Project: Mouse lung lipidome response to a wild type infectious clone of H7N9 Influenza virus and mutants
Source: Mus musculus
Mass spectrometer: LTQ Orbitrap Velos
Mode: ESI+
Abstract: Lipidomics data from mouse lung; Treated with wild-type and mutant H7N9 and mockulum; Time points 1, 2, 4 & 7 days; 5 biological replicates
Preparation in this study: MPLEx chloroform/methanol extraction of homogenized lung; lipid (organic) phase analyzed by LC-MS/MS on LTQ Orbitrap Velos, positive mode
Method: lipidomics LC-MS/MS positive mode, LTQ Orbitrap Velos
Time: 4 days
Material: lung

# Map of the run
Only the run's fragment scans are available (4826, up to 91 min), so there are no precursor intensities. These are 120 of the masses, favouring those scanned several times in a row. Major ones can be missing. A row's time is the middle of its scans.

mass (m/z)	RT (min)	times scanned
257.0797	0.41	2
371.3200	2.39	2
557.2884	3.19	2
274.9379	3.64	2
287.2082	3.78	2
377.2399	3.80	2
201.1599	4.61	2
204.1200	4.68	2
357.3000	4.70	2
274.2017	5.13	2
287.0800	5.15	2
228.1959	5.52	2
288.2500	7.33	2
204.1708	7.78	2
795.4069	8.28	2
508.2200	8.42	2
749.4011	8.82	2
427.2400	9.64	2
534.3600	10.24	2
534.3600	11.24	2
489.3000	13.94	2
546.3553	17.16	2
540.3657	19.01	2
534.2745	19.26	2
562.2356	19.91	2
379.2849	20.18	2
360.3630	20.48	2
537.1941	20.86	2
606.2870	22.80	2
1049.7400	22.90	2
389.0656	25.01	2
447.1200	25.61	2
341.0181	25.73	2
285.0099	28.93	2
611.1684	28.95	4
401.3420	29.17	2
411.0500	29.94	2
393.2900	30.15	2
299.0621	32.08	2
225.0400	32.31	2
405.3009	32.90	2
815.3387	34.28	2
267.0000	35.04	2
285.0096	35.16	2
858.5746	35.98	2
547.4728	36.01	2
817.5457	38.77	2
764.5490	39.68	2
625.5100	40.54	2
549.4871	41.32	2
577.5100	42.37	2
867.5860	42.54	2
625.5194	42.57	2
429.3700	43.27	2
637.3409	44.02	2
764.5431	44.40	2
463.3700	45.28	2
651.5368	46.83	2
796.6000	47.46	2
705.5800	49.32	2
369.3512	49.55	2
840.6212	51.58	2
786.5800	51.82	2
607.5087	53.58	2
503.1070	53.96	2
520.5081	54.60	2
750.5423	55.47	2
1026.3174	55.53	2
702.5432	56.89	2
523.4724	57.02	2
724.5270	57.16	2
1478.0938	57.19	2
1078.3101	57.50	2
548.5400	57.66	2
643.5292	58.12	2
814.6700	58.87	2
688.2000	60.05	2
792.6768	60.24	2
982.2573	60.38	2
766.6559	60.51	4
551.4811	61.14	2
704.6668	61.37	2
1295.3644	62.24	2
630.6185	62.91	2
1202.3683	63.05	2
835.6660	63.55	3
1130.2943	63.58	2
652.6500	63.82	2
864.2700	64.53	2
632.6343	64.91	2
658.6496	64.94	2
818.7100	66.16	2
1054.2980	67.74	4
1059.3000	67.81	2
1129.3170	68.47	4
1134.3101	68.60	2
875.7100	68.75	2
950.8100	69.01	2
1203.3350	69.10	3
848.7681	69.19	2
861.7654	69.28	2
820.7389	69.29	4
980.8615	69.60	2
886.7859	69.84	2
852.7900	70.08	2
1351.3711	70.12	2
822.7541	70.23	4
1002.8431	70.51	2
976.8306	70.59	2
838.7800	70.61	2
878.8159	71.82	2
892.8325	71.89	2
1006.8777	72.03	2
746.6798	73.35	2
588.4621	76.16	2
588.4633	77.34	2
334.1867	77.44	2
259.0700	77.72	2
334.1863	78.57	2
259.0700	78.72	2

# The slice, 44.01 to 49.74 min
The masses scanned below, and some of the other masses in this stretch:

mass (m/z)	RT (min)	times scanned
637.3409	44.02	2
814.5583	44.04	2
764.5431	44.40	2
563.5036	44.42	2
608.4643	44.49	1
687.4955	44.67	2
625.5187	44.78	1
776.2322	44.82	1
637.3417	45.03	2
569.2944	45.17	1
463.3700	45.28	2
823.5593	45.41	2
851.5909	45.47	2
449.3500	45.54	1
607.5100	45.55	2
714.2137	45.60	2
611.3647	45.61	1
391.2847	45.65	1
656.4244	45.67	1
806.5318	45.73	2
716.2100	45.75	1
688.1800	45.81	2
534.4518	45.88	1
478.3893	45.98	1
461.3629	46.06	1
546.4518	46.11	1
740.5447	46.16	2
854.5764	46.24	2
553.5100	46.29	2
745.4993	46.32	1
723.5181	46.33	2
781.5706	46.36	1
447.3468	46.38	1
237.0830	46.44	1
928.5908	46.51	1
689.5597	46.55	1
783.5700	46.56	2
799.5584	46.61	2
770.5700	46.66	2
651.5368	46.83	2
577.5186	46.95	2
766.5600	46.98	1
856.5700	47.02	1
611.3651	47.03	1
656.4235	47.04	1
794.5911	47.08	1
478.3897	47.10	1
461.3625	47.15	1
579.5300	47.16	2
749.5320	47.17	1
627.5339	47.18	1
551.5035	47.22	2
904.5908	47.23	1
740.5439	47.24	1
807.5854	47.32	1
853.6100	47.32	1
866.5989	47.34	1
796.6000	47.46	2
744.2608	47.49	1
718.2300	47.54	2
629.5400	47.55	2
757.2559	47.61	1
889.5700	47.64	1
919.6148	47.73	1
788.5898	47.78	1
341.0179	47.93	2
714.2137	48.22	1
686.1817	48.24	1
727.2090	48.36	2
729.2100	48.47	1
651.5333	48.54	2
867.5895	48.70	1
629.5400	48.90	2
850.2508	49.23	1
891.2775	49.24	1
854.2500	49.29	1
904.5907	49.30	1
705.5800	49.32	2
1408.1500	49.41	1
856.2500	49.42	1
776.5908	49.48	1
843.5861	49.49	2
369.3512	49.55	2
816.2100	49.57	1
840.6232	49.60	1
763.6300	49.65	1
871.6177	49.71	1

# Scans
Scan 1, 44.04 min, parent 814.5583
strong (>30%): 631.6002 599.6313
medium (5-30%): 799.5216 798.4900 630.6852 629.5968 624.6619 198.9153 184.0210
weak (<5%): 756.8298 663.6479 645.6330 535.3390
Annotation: Ion formula probably C44H81NO10P+.

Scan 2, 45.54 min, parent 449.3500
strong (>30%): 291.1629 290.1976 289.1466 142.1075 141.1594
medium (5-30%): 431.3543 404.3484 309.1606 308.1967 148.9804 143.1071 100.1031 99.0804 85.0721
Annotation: Small ions: 143.1071 C8H15O2+.

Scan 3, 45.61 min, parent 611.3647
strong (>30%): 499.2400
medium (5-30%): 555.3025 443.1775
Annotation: Ion formula probably C40H52O3P+. Likely class: Benzene and substituted derivatives.
Peak formulas, by exact mass:
443.1775 = C28H28O3P+ (loss of C12H24)
499.2400 = C32H36O3P+ (loss of C8H16)
555.3025 = C36H44O3P+ (loss of C4H8)
Candidates for C40H51O3P [M+H]+, with the chance of each:
CC(C)(C)c1ccc(OP(Oc2ccc(-c3ccccc3)cc2)Oc2ccc(C(C)(C)C)cc2C(C)(C)C)c(C(C)(C)C)c1 (in silico): 0.10
none of these: 0.90

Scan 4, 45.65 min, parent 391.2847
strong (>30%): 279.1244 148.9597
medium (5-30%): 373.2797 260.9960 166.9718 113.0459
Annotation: Ion formula probably C24H39O4+. A better scan would help confirm this. Much of the strong signal is not assigned to this ion.

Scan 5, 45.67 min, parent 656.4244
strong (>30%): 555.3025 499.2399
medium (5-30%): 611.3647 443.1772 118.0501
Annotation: Formula candidates: C31H62NO13+, score 0.17. Small ions: 118.0501 C4H8NO3+.

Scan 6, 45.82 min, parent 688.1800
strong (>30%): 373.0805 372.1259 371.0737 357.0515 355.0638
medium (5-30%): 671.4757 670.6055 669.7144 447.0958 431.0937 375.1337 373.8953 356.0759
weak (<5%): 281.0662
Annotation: Likely siloxane background ion. A better scan would help confirm this.

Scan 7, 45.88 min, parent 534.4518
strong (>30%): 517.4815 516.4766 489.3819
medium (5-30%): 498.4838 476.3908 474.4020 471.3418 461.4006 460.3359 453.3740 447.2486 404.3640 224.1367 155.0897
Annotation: Ion formula probably C33H60NO4+. Much of the strong signal is not assigned to this ion.

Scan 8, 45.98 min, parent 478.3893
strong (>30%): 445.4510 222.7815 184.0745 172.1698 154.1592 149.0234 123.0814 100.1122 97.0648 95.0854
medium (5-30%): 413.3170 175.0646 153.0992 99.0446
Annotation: Small ions: 154.1592 C10H20N+, 123.0814 C8H11O+, 100.1122 C6H14N+, 99.0446 C5H7O2+, 95.0854 C7H11+.

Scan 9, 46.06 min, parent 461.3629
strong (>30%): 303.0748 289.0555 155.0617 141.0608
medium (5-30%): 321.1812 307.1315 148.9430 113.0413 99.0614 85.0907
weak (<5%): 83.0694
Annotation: Ion formula probably C29H49O4+. This ion alone may not settle the call. Much of the strong signal is not assigned to this ion.

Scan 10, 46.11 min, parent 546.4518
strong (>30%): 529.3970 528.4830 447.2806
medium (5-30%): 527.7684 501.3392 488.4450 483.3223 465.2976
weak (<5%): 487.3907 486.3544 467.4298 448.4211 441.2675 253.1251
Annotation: Ion formula probably C34H60NO4+. A better scan would help confirm this. Much of the strong signal is not assigned to this ion.

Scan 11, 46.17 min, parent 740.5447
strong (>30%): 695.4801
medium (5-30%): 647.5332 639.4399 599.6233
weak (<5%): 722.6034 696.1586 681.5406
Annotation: Ion formula probably C38H79NO10P+. This ion alone may not settle the call.

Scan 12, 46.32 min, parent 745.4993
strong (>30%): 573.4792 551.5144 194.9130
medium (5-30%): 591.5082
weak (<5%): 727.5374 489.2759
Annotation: Ion formula probably C38H75NaO10P+.

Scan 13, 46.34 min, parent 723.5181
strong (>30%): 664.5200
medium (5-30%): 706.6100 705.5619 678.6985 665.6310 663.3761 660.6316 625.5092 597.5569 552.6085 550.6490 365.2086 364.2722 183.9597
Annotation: Ion formula probably C38H76O10P+. This ion alone may not settle the call. Much of the strong signal is not assigned to this ion.

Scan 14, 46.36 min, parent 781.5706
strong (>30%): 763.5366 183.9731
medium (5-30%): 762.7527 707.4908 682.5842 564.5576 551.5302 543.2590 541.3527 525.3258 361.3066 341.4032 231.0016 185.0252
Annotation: Ion formula probably C40H82N2O10P+.
Peak formulas, by exact mass:
231.0016 = C3H8N2O8P+
361.3066 = C19H41N2O4+
541.3527 = C26H54O9P+

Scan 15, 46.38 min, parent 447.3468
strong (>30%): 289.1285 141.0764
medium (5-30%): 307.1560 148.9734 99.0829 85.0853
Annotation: Ion formula probably C28H47O4+. Much of the strong signal is not assigned to this ion.

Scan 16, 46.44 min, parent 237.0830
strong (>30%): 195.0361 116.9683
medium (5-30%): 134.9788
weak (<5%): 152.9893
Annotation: Likely inorganic or metal-containing ion.

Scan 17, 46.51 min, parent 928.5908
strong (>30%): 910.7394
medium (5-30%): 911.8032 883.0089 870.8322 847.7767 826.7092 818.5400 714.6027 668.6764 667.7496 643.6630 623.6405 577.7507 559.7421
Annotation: Ion formula probably C49H87NO13P+. Much of the strong signal is not assigned to this ion.

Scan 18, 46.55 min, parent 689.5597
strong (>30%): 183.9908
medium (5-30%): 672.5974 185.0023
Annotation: Ion formula probably C38H78N2O6P+. A better scan would help confirm this.

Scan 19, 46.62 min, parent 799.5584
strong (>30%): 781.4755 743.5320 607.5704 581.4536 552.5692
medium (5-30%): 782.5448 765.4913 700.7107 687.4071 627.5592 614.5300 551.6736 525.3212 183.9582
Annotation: Ion formula probably C43H80N2O9P+. This ion alone may not settle the call.

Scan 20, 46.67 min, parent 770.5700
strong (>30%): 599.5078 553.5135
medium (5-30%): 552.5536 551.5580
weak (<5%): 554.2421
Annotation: Probably PE 38:3, C43H80NO8P, as [M+H]+. A better scan would help confirm this.
Peak formulas, by exact mass:
551.5580 = C40H71+
552.5536 = C39H70N+
599.5078 = C42H65NO+•

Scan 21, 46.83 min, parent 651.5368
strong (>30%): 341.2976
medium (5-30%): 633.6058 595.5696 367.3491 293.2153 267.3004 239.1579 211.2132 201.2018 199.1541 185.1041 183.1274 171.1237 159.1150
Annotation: The ion is C43H71O4+. A better scan would help confirm this. Much of the strong signal is not assigned to this ion.

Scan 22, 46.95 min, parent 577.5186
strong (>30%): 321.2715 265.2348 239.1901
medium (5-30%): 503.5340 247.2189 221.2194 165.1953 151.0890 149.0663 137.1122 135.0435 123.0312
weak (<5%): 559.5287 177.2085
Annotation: The ion is C37H69O4+. A better scan would help confirm this.

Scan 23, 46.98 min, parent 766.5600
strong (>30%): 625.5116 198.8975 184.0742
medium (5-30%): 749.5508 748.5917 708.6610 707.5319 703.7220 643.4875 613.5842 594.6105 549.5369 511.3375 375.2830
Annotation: Ion formula probably C40H81NO10P+.

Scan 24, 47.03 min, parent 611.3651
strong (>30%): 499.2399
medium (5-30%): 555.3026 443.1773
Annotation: Ion formula probably C40H52O3P+. Likely class: Benzene and substituted derivatives.
Peak formulas, by exact mass:
443.1773 = C28H28O3P+ (loss of C12H24)
499.2399 = C32H36O3P+ (loss of C8H16)
555.3026 = C36H44O3P+ (loss of C4H8)
Candidates for C40H51O3P [M+H]+, with the chance of each:
CC(C)(C)c1ccc(OP(Oc2ccc(-c3ccccc3)cc2)Oc2ccc(C(C)(C)C)cc2C(C)(C)C)c(C(C)(C)C)c1 (in silico): 0.10
none of these: 0.90

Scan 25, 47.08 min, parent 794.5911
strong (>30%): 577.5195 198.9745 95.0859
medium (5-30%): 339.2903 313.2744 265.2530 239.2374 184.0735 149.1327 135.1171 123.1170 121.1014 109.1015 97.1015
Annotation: Ion formula probably C42H85NO10P+.
Peak formulas, by exact mass:
95.0859 = C7H11+
97.1015 = C7H13+
109.1015 = C8H13+
121.1014 = C9H13+
123.1170 = C9H15+
135.1171 = C10H15+
149.1327 = C11H17+
184.0735 = C5H15NO4P+
239.2374 = C16H31O+
265.2530 = C18H33O+
313.2744 = C19H37O3+
339.2903 = C21H39O3+
577.5195 = C37H69O4+

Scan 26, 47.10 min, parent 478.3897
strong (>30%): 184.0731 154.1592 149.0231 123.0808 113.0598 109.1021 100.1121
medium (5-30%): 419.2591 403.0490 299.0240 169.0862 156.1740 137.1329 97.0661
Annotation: Small ions: 154.1592 C10H20N+, 137.1329 C10H17+, 123.0808 C8H11O+, 113.0598 C6H9O2+, 109.1021 C8H13+, 100.1121 C6H14N+.

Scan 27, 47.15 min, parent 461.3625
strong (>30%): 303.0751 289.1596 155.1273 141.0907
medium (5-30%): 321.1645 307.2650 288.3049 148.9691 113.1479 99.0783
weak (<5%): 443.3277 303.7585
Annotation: The ion is C29H49O4+. A better scan would help confirm this. Much of the strong signal is not assigned to this ion.

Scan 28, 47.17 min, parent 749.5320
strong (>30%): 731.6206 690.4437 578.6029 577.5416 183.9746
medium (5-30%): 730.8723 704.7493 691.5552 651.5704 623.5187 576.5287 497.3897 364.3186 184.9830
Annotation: Ion formula probably C40H78O10P+. A better scan would help confirm this.

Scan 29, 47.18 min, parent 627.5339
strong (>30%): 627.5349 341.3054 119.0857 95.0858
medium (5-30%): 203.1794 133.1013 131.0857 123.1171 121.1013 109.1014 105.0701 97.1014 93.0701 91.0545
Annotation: Ion formula probably C41H71O4+.
Peak formulas, by exact mass:
91.0545 = C7H7+
93.0701 = C7H9+
95.0858 = C7H11+
97.1014 = C7H13+
105.0701 = C8H9+
109.1014 = C8H13+
119.0857 = C9H11+
121.1013 = C9H13+
123.1171 = C9H15+
131.0857 = C10H11+
133.1013 = C10H13+
203.1794 = C15H23+
341.3054 = C21H41O3+
627.5349 = precursor

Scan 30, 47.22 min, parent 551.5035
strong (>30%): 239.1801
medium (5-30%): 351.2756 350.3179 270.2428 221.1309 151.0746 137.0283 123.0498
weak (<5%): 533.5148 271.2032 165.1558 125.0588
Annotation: Formula candidates: C35H67O4+, score 0.22.

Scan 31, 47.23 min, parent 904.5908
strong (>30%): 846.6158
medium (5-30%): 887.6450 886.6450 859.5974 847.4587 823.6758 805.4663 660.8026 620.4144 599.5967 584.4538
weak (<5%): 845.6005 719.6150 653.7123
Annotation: Ion formula probably C47H87NO13P+. Much of the strong signal is not assigned to this ion.

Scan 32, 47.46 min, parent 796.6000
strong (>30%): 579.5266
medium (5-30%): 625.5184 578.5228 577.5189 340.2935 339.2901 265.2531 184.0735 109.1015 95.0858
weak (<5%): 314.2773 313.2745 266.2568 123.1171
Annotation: Small ions: 109.1015 C8H13+, 95.0858 C7H11+.

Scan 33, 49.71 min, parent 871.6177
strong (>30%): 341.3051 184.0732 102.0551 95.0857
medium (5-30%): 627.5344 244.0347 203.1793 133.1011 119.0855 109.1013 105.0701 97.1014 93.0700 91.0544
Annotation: Small ions: 133.1011 C10H13+, 119.0855 C9H11+, 109.1013 C8H13+, 105.0701 C8H9+, 102.0551 C4H8NO2+, 97.1014 C7H13+, 95.0857 C7H11+, 93.0700 C7H9+, 91.0544 C7H7+. Commonly read as 91.0544 (benzyl or tropylium), though other structures fit.

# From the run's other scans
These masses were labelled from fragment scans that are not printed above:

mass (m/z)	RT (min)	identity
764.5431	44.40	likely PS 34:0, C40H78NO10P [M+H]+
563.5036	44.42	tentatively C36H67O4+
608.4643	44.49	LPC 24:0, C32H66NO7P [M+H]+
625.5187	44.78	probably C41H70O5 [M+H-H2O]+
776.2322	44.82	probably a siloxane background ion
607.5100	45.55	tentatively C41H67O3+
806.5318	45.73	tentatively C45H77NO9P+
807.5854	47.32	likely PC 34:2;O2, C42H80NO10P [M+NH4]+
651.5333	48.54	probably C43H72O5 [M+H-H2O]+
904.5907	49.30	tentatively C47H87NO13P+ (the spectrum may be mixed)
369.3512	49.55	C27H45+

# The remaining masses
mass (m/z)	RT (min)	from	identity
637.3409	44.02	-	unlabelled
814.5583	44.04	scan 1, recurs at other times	tentatively C44H81NO10P+ (perhaps background, or a peak's tail)
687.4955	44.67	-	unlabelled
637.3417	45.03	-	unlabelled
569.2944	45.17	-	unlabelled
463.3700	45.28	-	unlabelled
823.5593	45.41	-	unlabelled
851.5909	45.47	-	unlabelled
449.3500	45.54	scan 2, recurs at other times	unlabelled (perhaps background, or a peak's tail)
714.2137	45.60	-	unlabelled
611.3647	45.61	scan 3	tentatively C40H52O3P+
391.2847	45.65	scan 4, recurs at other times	tentatively C24H39O4+ (the spectrum may be mixed) (perhaps background, or a peak's tail)
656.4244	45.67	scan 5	unlabelled
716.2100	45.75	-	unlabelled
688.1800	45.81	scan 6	probably a siloxane background ion
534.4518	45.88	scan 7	tentatively C33H60NO4+ (the spectrum may be mixed)
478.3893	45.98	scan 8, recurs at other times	unlabelled (perhaps background, or a peak's tail)
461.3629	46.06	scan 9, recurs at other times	tentatively C29H49O4+ (the spectrum may be mixed) (perhaps background, or a peak's tail)
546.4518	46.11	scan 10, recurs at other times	tentatively C34H60NO4+ (the spectrum may be mixed) (perhaps background, or a peak's tail)
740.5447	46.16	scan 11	tentatively C38H79NO10P+
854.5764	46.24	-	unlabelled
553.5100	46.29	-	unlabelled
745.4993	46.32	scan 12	tentatively C38H75NaO10P+
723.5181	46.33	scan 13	tentatively C38H76O10P+ (the spectrum may be mixed)
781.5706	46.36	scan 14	tentatively C40H82N2O10P+
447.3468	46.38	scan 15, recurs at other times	tentatively C28H47O4+ (the spectrum may be mixed) (perhaps background, or a peak's tail)
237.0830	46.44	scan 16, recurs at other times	probably an inorganic or metal-containing ion (perhaps background, or a peak's tail)
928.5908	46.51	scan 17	tentatively C49H87NO13P+ (the spectrum may be mixed)
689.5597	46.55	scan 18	tentatively C38H78N2O6P+
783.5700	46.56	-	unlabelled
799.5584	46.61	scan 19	tentatively C43H80N2O9P+
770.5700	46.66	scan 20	likely PE 38:3, C43H80NO8P [M+H]+
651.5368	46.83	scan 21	probably C43H71O4+ (the spectrum may be mixed)
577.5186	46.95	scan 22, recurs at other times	probably C37H69O4+ (perhaps background, or a peak's tail)
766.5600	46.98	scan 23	tentatively C40H81NO10P+
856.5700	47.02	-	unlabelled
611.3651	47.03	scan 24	tentatively C40H52O3P+
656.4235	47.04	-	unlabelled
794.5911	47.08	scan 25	tentatively C42H85NO10P+
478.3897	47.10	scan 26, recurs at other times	unlabelled (perhaps background, or a peak's tail)
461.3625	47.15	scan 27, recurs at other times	probably C29H49O4+ (the spectrum may be mixed) (perhaps background, or a peak's tail)
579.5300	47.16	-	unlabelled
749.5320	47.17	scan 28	tentatively C40H78O10P+
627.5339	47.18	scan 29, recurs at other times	tentatively C41H71O4+ (perhaps background, or a peak's tail)
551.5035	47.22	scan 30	unlabelled
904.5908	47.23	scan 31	tentatively C47H87NO13P+ (the spectrum may be mixed)
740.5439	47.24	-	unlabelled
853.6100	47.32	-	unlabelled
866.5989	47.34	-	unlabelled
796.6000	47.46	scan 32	unlabelled
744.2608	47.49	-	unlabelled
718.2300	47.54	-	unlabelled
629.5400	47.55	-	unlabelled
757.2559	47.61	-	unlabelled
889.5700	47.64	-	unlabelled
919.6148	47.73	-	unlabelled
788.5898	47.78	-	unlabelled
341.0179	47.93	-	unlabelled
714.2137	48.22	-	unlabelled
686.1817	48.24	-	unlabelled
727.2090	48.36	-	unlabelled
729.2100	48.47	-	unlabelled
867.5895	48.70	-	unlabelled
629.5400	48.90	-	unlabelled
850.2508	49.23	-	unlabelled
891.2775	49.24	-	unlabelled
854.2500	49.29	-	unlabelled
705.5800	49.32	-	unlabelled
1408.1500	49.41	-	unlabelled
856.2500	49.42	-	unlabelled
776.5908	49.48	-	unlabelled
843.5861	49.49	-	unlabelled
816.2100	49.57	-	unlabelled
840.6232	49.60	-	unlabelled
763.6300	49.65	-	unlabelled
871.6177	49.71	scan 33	unlabelled